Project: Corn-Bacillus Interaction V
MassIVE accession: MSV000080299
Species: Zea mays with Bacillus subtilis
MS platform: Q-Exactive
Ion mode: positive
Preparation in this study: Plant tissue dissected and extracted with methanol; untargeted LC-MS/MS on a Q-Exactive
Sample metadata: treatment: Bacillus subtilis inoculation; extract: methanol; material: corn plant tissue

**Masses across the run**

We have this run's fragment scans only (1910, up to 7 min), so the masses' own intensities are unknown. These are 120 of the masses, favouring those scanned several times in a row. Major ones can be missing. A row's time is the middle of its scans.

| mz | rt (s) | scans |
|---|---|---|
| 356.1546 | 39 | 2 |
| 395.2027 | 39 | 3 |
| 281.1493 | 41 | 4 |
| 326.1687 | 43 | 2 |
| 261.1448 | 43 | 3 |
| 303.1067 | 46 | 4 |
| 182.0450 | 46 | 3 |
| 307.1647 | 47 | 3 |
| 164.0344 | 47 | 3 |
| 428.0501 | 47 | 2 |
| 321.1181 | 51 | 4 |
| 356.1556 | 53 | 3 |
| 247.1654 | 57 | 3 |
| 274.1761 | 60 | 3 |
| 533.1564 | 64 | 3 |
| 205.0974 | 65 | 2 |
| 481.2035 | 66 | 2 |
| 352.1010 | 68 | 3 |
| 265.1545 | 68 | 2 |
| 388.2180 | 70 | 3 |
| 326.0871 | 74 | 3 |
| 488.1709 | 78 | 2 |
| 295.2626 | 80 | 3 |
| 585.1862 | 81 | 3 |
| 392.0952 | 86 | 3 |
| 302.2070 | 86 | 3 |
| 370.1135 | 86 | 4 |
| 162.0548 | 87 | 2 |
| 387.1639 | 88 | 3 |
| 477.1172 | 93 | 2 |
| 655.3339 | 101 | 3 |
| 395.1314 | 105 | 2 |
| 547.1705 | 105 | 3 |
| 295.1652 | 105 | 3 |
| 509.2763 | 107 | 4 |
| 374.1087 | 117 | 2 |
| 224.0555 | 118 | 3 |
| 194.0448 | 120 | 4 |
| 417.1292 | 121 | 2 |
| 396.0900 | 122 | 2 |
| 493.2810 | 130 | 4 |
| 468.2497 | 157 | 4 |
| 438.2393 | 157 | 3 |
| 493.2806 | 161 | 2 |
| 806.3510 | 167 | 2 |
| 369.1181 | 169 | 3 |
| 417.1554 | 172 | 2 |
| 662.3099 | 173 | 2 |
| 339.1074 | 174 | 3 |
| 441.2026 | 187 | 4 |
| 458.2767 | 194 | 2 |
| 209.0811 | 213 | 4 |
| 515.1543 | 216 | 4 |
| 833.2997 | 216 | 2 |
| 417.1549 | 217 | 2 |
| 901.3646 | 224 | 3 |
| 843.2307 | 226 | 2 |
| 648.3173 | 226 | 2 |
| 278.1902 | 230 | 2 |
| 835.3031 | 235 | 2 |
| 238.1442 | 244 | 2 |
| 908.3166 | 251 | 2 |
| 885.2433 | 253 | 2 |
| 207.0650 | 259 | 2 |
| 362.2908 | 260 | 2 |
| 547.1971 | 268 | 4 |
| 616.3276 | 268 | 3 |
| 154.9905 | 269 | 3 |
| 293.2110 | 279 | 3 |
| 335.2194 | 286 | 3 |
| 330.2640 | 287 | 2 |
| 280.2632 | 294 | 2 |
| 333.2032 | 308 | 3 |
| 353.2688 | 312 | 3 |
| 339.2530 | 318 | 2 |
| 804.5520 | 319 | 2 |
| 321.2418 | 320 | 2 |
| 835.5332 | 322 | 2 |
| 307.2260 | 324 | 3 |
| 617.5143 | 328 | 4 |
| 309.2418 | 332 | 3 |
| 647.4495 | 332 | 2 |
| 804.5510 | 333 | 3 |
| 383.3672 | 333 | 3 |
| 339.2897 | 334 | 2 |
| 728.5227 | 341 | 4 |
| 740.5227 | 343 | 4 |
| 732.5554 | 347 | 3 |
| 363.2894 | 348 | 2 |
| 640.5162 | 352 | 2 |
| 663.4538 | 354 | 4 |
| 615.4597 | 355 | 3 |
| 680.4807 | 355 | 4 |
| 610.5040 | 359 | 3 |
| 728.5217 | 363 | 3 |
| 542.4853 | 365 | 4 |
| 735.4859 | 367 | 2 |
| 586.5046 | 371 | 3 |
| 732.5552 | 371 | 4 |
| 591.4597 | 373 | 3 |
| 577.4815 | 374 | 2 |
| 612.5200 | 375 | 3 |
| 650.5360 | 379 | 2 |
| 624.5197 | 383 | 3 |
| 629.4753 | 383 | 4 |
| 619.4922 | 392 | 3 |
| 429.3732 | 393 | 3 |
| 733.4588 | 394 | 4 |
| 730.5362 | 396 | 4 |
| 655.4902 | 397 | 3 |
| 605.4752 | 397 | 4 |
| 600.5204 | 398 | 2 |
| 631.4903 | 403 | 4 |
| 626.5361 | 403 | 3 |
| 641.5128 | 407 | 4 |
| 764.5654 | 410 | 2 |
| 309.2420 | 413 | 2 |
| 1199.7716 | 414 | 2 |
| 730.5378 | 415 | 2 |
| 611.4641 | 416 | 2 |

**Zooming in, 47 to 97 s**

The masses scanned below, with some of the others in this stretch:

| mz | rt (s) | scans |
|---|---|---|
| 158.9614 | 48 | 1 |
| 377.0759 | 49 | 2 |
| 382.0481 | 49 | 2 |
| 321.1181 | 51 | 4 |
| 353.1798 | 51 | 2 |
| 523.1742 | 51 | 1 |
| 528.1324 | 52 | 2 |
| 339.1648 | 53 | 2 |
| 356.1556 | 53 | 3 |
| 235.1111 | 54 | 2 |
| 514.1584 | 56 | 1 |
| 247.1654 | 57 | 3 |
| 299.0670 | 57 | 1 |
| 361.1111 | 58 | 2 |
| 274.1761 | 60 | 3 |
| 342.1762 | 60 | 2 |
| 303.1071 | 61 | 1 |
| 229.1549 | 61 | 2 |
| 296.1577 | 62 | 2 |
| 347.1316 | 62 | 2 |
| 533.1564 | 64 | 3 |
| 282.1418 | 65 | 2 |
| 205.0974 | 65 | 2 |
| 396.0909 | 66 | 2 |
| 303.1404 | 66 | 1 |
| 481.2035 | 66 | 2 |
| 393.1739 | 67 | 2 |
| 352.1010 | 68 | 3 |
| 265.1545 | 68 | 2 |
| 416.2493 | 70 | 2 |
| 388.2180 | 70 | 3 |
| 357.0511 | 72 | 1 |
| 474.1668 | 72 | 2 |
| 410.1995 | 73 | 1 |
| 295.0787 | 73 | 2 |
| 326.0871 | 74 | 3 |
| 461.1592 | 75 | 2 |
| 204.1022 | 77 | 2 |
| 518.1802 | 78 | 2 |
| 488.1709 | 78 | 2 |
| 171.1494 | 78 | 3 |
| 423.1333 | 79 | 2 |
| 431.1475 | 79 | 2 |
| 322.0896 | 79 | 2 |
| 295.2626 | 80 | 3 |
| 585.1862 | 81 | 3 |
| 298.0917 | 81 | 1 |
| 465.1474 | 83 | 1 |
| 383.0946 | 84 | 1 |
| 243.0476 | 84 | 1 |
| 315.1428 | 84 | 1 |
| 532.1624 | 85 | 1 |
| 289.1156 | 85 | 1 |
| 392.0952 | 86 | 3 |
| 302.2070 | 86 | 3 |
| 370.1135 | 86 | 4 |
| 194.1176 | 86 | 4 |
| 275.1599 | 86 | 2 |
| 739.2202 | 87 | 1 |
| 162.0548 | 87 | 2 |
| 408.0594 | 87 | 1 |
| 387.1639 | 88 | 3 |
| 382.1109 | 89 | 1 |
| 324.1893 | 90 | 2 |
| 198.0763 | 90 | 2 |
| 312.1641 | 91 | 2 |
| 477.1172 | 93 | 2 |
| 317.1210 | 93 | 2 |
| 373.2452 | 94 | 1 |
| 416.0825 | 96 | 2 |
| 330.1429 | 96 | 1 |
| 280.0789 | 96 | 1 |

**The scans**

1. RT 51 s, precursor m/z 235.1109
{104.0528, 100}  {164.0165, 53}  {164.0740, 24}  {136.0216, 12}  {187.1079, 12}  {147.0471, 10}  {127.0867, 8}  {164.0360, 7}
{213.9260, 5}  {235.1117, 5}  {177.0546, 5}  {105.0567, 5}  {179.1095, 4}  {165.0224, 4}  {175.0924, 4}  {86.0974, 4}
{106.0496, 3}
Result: Likely formula C9H18N2O3S ([M+H]+, ion C9H19N2O3S+). Confidence 0.99. Class: Carboxylic acids and derivatives.
Annotated peaks: 104.0528 = C4H10NS+; 127.0867 = C6H11N2O+; 136.0216 = C7H6NS+; 147.0471 = C6H11O2S+ (C3H8N2O lost); 164.0740 = C6H14NO2S+ (C3H5NO lost); 179.1095 = C8H19O2S+ (CN2O lost); 187.1079 = C8H15N2O3+ (CH4S lost); 235.1117 = C9H19N2O3S+ (precursor)

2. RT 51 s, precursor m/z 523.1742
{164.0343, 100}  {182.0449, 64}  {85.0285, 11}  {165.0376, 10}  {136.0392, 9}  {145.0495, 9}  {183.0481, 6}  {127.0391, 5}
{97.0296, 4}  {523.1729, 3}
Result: DIBOA + O-Hex-Hex, O=C1C(OC2OC(CO)C(OC3OC(CO)C(O)C(O)C3O)C(O)C2O)Oc2ccccc2N1O or a close isomer (C20H27NO14, [M+NH4]+). Confidence 0.90. Class: Benzoxazines.
Possible structures for C20H27NO14 [M+NH4]+ (probability): DIBOA + O-Hex-Hex, O=C1C(OC2OC(CO)C(OC3OC(CO)C(O)C(O)C3O)C(O)C2O)Oc2ccccc2N1O: 37%; O=C1C(OC2OC(COC3OC(CO)C(O)C(O)C3O)C(O)C(O)C2O)Oc2ccccc2N1O (in silico): 3%; something else: 60%
Annotated peaks: 85.0285 = C4H5O2+; 97.0296 = C5H5O2+; 127.0391 = C6H7O3+; 136.0392 = C7H6NO2+; 145.0495 = C6H9O4+; 164.0343 = C8H6NO3+; 182.0449 = C8H8NO4+; 523.1729 = C20H31N2O14+ (precursor)

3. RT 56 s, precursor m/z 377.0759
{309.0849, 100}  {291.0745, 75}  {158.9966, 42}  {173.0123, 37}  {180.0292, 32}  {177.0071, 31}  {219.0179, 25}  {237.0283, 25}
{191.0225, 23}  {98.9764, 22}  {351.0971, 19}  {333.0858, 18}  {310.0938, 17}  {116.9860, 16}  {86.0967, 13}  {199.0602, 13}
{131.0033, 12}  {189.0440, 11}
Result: Losses from the precursor: CO2 to 333.0858, C3H2O3 to 291.0745. Small ions: 86.0967 C5H12N+. Candidate ion formulas, none certain: C12H17N4O8S+ 0.32.

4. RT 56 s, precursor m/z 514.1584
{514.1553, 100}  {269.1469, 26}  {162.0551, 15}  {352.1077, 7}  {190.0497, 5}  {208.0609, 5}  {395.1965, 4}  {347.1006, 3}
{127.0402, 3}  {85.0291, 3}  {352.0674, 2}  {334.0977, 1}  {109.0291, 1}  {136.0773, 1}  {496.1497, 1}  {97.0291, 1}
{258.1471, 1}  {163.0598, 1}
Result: Ion C18H27F3N5O7S+; neutral C18H26F3N5O7S, RDBE 7; structure open.
Annotated peaks: 85.0291 = C4H5O2+; 127.0402 = C3H8FO4+; 136.0773 = C5H11FNO2+; 395.1965 = C15H27F2N5O5+•; 496.1497 = C18H25F3N5O6S+ (H2O lost); 514.1553 = C18H27F3N5O7S+ (precursor)

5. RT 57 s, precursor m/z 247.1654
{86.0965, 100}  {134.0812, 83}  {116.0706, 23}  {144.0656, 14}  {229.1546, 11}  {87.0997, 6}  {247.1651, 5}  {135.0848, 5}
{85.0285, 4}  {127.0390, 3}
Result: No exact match. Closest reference: Leu-Glu, CC(C)CC(N)C(=O)NC(CCC(=O)O)C(=O)O ([M+H]+ 261.1445), shifted by -13.9793 (+H2 -O). So [M+H]+ of C11H22N2O4. Treat the relationship as a lead only.
Annotated peaks: 85.0285 = C4H5O2+; 86.0965 = C5H12N+; 116.0706 = C5H10NO2+; 134.0812 = C5H12NO3+; 229.1546 = C11H21N2O3+ (H2O lost); 247.1651 = C11H23N2O4+ (precursor)

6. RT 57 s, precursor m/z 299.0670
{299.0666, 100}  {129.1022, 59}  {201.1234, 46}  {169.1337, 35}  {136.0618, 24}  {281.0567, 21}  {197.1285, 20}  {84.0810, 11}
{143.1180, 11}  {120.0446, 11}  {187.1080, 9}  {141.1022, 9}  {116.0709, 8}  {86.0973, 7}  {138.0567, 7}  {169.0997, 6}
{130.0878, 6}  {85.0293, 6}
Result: Losses from the precursor: H2O to 281.0567. Small ions: 116.0709 C5H10NO2+, 86.0973 C5H12N+, 85.0293 C4H5O2+, 84.0810 C5H10N+. Often a marker: 84.0810 (lysine or pipecolate immonium); isomers are possible.

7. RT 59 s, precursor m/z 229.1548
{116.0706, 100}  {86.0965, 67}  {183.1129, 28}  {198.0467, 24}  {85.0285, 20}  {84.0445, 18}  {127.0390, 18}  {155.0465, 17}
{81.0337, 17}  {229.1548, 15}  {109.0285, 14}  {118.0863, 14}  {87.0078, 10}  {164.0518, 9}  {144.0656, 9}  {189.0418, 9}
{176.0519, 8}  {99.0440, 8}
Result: Appears at about the same time as scan 5, and together they fit one molecule, C11H22N2O4, as [M+H]+ there and [M+H-H2O]+ here. That would make the ion C11H21N2O3+.
Possible structures for C11H20N2O3 [M+H]+ (probability): H-Ile-Pro-OH, CCC(C)C(N)C(=O)N1CCCC1C(=O)O: 7%; Leucylproline, CC(C)CC(N)C(=O)N1CCCC1C(=O)O: 6%; something else: 87%
Annotated peaks: 81.0337 = C5H5O+; 84.0445 = C4H6NO+; 85.0285 = C4H5O2+; 86.0965 = C5H12N+; 87.0078 = C3H3O3+; 99.0440 = C5H7O2+; 109.0285 = C6H5O2+; 116.0706 = C5H10NO2+; 118.0863 = C5H12NO2+; 127.0390 = C6H7O3+; 144.0656 = C6H10NO3+ (C5H11N lost); 183.1129 = C9H15N2O2+ (C2H6O lost); 229.1548 = C11H21N2O3+ (precursor)

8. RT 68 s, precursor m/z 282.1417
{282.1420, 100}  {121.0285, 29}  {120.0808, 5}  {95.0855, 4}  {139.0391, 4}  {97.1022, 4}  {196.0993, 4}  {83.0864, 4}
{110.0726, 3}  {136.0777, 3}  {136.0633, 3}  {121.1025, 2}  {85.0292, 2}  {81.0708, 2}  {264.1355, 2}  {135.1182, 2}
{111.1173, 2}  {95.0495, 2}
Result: Small ions: 97.1022 C7H13+, 95.0855 C7H11+, 85.0292 C4H5O2+, 83.0864 C6H11+, 81.0708 C6H9+.

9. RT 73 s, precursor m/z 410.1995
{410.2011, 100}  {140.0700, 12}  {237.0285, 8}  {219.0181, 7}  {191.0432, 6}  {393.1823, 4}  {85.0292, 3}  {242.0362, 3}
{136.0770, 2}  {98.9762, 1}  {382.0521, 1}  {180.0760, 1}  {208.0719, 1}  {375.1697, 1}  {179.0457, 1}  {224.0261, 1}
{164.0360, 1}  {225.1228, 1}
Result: Ion formula C15H33NNaO10+; adduct and structure open. Another ion of the same compound would help confirm this.

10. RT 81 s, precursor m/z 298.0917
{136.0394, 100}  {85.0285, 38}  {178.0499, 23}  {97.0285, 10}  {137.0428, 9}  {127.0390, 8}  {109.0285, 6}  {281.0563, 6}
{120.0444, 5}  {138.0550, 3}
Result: Likely formula C13H15NO7 ([M+H]+, ion C13H16NO7+). Confidence 0.76.
Possible structures for C13H15NO7 [M+H]+ (probability): O=c1oc2ccccc2n1C1OC(CO)C(O)C(O)C1O: 30%; O=C1OC2C(O)C(O)C(CO)OC2N1c1ccccc1O: 25%; something else: 45%
Annotated peaks: 85.0285 = C4H5O2+; 97.0285 = C5H5O2+; 109.0285 = C6H5O2+; 120.0444 = C7H6NO+; 127.0390 = C6H7O3+; 136.0394 = C7H6NO2+; 178.0499 = C9H8NO3+

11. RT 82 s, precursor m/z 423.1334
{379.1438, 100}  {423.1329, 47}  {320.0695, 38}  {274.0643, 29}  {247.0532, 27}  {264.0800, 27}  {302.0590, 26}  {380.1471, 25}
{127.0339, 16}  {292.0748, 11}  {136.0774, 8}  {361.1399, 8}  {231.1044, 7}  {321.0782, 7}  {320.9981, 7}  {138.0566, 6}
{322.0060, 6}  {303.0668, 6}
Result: Losses from the precursor: CO2 to 379.1438. Candidate ion formulas, none certain: C18H23N4O6S+ 0.13.

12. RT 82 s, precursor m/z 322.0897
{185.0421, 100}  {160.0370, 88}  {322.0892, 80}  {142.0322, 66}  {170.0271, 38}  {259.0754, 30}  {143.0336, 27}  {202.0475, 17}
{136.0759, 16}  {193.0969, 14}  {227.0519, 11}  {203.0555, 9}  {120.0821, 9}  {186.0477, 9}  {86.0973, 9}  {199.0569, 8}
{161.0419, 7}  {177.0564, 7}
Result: Tentatively anthraniloyl-O-glucose, Nc1ccccc1C(=O)OC1OC(CO)C(O)C(O)C1O or a related isomer (C13H17NO7, [M+Na]+). Confidence 0.51.
Possible structures for C13H17NO7 [M+Na]+ (probability): anthraniloyl-O-glucose, Nc1ccccc1C(=O)OC1OC(CO)C(O)C(O)C1O: 29%; O=C(Nc1ccccc1)OC1OC(CO)C(O)C(O)C1O: 5%; something else: 66%
Annotated peaks: 86.0973 = C5H12N+; 136.0759 = C8H10NO+; 160.0370 = C7H7NNaO2+; 185.0421 = C6H10NaO5+; 199.0569 = C7H12NaO5+; 202.0475 = C9H9NNaO3+; 203.0555 = C8H11O6+; 227.0519 = C8H12NaO6+ (C5H5NO lost); 322.0892 = C13H17NNaO7+ (precursor)

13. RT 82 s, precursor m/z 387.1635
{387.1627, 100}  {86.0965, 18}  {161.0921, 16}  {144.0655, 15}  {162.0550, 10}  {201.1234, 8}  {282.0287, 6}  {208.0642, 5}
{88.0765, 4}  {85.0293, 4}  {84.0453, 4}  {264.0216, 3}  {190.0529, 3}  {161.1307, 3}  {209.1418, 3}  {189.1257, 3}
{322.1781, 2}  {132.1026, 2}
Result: Small ions: 144.0655 C6H10NO3+, 132.1026 C6H14NO2+, 88.0765 C4H10NO+, 86.0965 C5H12N+, 85.0293 C4H5O2+, 84.0453 C4H6NO+. Often a marker: 86.0965 (leucine or isoleucine immonium), 84.0453 (glutamate or glutamine fragment); isomers are possible.

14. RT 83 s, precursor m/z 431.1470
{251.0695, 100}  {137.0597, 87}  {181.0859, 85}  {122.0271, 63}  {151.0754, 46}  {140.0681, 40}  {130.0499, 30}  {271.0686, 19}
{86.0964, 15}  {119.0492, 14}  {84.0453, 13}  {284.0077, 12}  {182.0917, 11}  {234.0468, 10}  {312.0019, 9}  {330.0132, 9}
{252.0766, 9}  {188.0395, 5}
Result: Likely formula C18H26N2O8S ([M+H]+, ion C18H27N2O8S+). Confidence 0.98. Class: Carboxylic acids and derivatives.
Possible structures for C18H26N2O8S [M+H]+ (probability): COc1cc(C(CCO)SCC(NC(=O)CCC(N)C(=O)O)C(=O)O)ccc1O (in silico): 11%; something else: 89%
Annotated peaks: 84.0453 = C4H6NO+; 86.0964 = C5H12N+; 119.0492 = C8H7O+; 122.0271 = C3H8NO2S+; 130.0499 = C5H8NO3+; 137.0597 = C8H9O2+; 151.0754 = C9H11O2+; 181.0859 = C10H13O3+; 188.0395 = C3H10NO8+; 271.0686 = C11H13NO7+•

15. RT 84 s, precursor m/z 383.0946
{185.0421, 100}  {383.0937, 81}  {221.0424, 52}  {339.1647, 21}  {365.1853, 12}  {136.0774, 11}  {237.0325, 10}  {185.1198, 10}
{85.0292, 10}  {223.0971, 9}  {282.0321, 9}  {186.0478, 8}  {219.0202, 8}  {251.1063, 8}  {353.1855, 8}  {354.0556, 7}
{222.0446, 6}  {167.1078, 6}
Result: Likely formula C15H20O10 ([M+Na]+, ion C15H20NaO10+). Confidence 0.83.
Annotated peaks: 85.0292 = C4H5O2+; 167.1078 = C10H15O2+; 185.0421 = C6H10NaO5+; 221.0424 = C9H10NaO5+; 223.0971 = C12H15O4+; 383.0937 = C15H20NaO10+ (precursor)

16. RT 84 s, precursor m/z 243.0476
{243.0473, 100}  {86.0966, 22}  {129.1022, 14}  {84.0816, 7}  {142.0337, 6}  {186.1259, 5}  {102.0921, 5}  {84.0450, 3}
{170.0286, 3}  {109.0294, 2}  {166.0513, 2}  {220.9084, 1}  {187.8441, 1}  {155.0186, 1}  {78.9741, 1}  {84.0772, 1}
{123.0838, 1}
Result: Small ions: 84.0450 C4H6NO+.

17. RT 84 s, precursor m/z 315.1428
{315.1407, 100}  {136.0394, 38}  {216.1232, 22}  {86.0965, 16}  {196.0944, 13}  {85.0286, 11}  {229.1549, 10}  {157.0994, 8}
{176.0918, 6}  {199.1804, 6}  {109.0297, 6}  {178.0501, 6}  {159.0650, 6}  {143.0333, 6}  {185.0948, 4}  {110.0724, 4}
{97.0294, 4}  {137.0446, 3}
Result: Small ions: 97.0294 C5H5O2+, 86.0965 C5H12N+, 85.0286 C4H5O2+. Often a marker: 86.0965 (leucine or isoleucine immonium); isomers are possible.

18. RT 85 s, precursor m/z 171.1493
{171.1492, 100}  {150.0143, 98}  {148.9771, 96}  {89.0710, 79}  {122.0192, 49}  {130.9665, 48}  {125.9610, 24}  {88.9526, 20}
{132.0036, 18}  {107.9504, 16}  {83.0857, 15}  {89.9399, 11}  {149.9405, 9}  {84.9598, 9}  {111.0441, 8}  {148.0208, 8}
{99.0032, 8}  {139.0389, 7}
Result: Best ion formula, uncertain: C9H19N2O+. A better scan would help confirm this. Some main peaks are unassigned, so the spectrum may be mixed.

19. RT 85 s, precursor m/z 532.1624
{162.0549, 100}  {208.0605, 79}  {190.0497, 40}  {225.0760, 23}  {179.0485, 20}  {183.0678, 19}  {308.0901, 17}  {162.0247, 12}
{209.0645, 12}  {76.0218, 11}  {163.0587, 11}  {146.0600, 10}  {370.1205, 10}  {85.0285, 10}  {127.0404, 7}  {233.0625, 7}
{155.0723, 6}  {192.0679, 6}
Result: Likely formula C22H29NO14 ([M+H]+, ion C22H30NO14+). Confidence 0.78.
Annotated peaks: 85.0285 = C4H5O2+; 146.0600 = C9H8NO+; 162.0549 = C9H8NO2+; 179.0485 = C13H7O+; 183.0678 = C12H9NO+•; 190.0497 = C10H8NO3+; 208.0605 = C10H10NO4+; 225.0760 = C11H13O5+; 308.0901 = C15H16O7+•

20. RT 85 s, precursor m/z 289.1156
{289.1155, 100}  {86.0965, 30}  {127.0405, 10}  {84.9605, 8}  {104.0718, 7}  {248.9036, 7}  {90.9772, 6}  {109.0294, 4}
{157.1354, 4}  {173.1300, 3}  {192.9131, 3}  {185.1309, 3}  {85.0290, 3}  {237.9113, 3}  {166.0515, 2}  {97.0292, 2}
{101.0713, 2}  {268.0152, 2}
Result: Small ions: 109.0294 C6H5O2+, 104.0718 C4H10NO2+, 101.0713 C4H9N2O+, 97.0292 C5H5O2+, 86.0965 C5H12N+, 85.0290 C4H5O2+. Often a marker: 86.0965 (leucine or isoleucine immonium); isomers are possible.

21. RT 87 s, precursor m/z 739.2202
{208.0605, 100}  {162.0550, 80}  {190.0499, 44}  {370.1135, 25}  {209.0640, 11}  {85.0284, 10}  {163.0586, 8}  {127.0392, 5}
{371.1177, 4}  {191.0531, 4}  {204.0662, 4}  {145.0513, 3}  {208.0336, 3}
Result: Ion formula C32H39N2O18+; adduct and structure open. Confidence 0.99. Class: Indoles and derivatives.
Annotated peaks: 85.0284 = C4H5O2+; 127.0392 = C6H7O3+; 162.0550 = C9H8NO2+; 190.0499 = C10H8NO3+; 204.0662 = C11H10NO3+; 208.0605 = C10H10NO4+; 370.1135 = C16H20NO9+

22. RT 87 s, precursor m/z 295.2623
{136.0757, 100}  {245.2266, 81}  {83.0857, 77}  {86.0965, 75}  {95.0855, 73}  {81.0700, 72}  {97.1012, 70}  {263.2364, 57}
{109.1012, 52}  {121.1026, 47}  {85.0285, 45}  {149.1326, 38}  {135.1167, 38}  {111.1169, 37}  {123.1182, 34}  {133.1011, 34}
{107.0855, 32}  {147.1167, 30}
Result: Losses from the precursor: CH4O to 263.2364. Small ions: 149.1326 C11H17+, 135.1167 C10H15+, 111.1169 C8H15+, 109.1012 C8H13+, 107.0855 C8H11+, 97.1012 C7H13+, 95.0855 C7H11+, 86.0965 C5H12N+, 85.0285 C4H5O2+, 83.0857 C6H11+, 81.0700 C6H9+. Often a marker: 86.0965 (leucine or isoleucine immonium); isomers are possible.

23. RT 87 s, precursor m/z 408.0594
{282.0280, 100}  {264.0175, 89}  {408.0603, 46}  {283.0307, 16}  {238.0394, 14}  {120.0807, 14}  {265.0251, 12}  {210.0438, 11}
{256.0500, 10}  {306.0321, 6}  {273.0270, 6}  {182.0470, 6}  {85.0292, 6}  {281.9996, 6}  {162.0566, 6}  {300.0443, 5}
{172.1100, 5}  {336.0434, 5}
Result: Small ions: 120.0807 C8H10N+, 85.0292 C4H5O2+.

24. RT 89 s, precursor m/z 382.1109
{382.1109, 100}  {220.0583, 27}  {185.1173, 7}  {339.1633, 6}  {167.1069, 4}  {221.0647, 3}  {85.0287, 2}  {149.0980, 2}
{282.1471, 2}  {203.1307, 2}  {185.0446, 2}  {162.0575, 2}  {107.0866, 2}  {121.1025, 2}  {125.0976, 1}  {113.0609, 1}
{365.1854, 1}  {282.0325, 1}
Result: Losses from the precursor: C6H10O5 to 220.0583. Small ions: 107.0866 C8H11+, 85.0287 C4H5O2+.

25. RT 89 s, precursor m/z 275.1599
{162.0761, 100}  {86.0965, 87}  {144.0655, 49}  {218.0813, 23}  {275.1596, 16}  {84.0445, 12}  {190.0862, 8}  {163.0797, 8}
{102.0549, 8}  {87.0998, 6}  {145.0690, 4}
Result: Likely formula C12H22N2O5 ([M+H]+, ion C12H23N2O5+). Confidence 0.99. Class: Carboxylic acids and derivatives.
Annotated peaks: 84.0445 = C4H6NO+; 86.0965 = C5H12N+; 102.0549 = C4H8NO2+; 144.0655 = C6H10NO3+; 162.0761 = C6H12NO4+; 190.0862 = C11H12NO2+; 275.1596 = C12H23N2O5+ (precursor)

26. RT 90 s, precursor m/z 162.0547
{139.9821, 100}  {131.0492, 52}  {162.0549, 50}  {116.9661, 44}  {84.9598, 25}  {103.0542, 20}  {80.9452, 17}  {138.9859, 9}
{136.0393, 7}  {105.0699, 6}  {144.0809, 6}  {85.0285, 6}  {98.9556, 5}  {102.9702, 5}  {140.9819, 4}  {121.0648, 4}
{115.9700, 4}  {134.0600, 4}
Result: Best ion formula, uncertain: C9H8NO2+. May be an in-source fragment. Some main peaks are unassigned, so the spectrum may be mixed.

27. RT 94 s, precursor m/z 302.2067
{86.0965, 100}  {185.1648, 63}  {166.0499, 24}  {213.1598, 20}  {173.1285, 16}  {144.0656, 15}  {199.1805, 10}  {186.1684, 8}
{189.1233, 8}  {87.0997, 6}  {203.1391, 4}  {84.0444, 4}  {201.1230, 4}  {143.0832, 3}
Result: Likely formula C14H27N3O4 ([M+H]+, ion C14H28N3O4+). Confidence 0.95. Class: Polypeptides.
Annotated peaks: 84.0444 = C4H6NO+; 86.0965 = C5H12N+; 144.0656 = C6H10NO3+; 166.0499 = C8H8NO3+; 173.1285 = C8H17N2O2+; 185.1648 = C10H21N2O+; 189.1233 = C8H17N2O3+; 199.1805 = C11H23N2O+; 203.1391 = C9H19N2O3+ (C5H9NO lost); 213.1598 = C11H21N2O2+ (C3H7NO2 lost)

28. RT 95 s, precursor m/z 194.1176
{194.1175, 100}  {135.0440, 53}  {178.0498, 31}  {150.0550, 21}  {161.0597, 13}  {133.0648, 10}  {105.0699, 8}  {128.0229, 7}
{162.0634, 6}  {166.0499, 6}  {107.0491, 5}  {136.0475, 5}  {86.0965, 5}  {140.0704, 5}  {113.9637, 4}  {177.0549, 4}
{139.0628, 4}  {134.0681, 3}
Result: Ion formula C11H16NO2+; adduct and structure open. Confidence 0.98.
Annotated peaks: 86.0965 = C5H12N+; 105.0699 = C8H9+ (C3H7NO2 lost); 107.0491 = C7H7O+ (C4H9NO lost); 133.0648 = C9H9O+ (C2H7NO lost); 135.0440 = C8H7O2+ (C3H9N lost); 140.0704 = C7H10NO2+ (C4H6 lost); 150.0550 = C8H8NO2+ (C3H8 lost); 194.1175 = C11H16NO2+ (precursor)

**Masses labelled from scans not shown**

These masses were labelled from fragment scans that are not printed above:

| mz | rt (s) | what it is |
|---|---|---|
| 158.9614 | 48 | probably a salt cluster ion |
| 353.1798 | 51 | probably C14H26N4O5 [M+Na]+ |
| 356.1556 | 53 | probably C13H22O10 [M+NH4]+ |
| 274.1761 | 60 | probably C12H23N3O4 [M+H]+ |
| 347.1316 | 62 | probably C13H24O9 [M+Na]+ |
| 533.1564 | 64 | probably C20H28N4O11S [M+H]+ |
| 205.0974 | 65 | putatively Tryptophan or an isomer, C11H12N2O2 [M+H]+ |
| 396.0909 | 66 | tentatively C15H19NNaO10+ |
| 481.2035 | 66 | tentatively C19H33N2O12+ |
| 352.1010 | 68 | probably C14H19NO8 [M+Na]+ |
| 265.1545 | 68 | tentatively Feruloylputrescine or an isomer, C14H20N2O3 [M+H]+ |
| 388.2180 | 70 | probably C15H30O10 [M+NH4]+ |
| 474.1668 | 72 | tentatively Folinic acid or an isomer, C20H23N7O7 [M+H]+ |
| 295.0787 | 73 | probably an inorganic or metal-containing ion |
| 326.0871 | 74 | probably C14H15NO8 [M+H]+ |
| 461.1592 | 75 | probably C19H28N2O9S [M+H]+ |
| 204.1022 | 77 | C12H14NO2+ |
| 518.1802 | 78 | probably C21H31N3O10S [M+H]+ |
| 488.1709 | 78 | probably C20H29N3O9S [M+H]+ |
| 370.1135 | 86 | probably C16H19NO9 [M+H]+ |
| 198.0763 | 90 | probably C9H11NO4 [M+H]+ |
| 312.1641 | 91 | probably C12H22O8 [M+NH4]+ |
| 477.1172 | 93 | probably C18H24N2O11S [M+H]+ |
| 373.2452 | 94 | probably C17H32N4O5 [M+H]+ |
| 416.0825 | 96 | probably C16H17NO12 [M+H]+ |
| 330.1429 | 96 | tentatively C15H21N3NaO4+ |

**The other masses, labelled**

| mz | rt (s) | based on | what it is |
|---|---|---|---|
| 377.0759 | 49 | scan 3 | unknown |
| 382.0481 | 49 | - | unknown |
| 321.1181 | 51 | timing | probably [M+H-H2O]+ of the molecule that gives 356.1556 (C13H22O10) |
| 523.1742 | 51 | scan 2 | DIBOA + O-Hex-Hex or an isomer, C20H27NO14 [M+NH4]+ |
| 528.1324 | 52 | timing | probably [M+Na]+ of the molecule that gives 523.1742 (DIBOA + O-Hex-Hex or an isomer) |
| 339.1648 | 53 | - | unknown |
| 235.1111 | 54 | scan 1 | probably C9H18N2O3S [M+H]+ |
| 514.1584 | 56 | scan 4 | C18H27F3N5O7S+ |
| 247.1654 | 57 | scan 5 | probably C11H22N2O4 [M+H]+ |
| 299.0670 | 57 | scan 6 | unknown |
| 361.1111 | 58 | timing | probably [M+Na]+ of the molecule that gives 356.1556 (C13H22O10) |
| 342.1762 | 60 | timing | probably [M+NH4]+ of the molecule that gives 347.1316 (C13H24O9) |
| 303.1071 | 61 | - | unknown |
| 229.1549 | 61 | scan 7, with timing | probably [M+H-H2O]+ of the molecule that gives 247.1654 (C11H22N2O4) |
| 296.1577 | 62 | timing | probably [M+Na]+ of the molecule that gives 274.1761 (C12H23N3O4) |
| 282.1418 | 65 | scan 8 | unknown |
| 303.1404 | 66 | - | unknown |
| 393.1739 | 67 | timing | probably [M+Na]+ of the molecule that gives 388.2180 (C15H30O10) |
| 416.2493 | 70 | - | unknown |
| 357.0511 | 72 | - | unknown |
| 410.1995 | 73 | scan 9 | probably C15H33NNaO10+ |
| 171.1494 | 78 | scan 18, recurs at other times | tentatively C9H19N2O+ (the spectrum may be mixed) (perhaps background, or a peak's tail) |
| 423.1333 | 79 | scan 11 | unknown |
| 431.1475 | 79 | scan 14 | probably C18H26N2O8S [M+H]+ |
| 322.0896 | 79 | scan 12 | tentatively anthraniloyl-O-glucose or an isomer, C13H17NO7 [M+Na]+ |
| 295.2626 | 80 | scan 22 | unknown |
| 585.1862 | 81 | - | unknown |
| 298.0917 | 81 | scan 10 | probably C13H15NO7 [M+H]+ |
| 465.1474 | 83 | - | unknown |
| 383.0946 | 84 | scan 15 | probably C15H20O10 [M+Na]+ |
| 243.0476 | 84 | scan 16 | unknown |
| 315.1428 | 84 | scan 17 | unknown |
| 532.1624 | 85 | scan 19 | probably C22H29NO14 [M+H]+ |
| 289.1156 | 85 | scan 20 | unknown |
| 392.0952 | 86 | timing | probably [M+Na]+ of the molecule that gives 370.1135 (C16H19NO9) |
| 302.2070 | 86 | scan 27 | probably C14H27N3O4 [M+H]+ |
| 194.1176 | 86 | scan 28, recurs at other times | C11H16NO2+ (perhaps background, or a peak's tail) |
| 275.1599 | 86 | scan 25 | probably C12H22N2O5 [M+H]+ |
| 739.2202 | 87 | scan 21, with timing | probably [2M+H]+ of the molecule that gives 370.1135 (C16H19NO9) |
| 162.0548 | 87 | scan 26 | tentatively C9H8NO2+ (the spectrum may be mixed) |
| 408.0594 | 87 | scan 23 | unknown |
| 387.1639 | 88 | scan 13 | unknown |
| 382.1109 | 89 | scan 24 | unknown |
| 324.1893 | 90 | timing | probably [M+Na]+ of the molecule that gives 302.2070 (C14H27N3O4) |
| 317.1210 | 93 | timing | probably [M+Na]+ of the molecule that gives 312.1641 (C12H22O8) |
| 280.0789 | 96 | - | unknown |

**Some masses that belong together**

- At 51 s, 2 masses probably come from one molecule, DIBOA + O-Hex-Hex or an isomer (C20H27NO14): 523.1742 [M+NH4]+ and 528.1324 [M+Na]+.
- At 53 s, 3 masses probably come from one molecule, C13H22O10: 356.1556 [M+NH4]+, 361.1111 [M+Na]+ and 321.1181 [M+H-H2O]+.
- At 57 s, 2 masses probably come from one molecule, C11H22N2O4: 247.1654 [M+H]+ and 229.1549 [M+H-H2O]+.
- At 60 s, 2 masses probably come from one molecule, C12H23N3O4: 274.1761 [M+H]+ and 296.1577 [M+Na]+.
- At 62 s, 2 masses probably come from one molecule, C13H24O9: 347.1316 [M+Na]+ and 342.1762 [M+NH4]+.
- At 70 s, 2 masses probably come from one molecule, C15H30O10: 388.2180 [M+NH4]+ and 393.1739 [M+Na]+.
- At 86 s, 2 masses probably come from one molecule, C14H27N3O4: 302.2070 [M+H]+ and 324.1893 [M+Na]+.
- At 86 s, 3 masses probably come from one molecule, C16H19NO9: 370.1135 [M+H]+, 392.0952 [M+Na]+ and 739.2202 [2M+H]+.
- At 91 s, 2 masses probably come from one molecule, C12H22O8: 312.1641 [M+NH4]+ and 317.1210 [M+Na]+.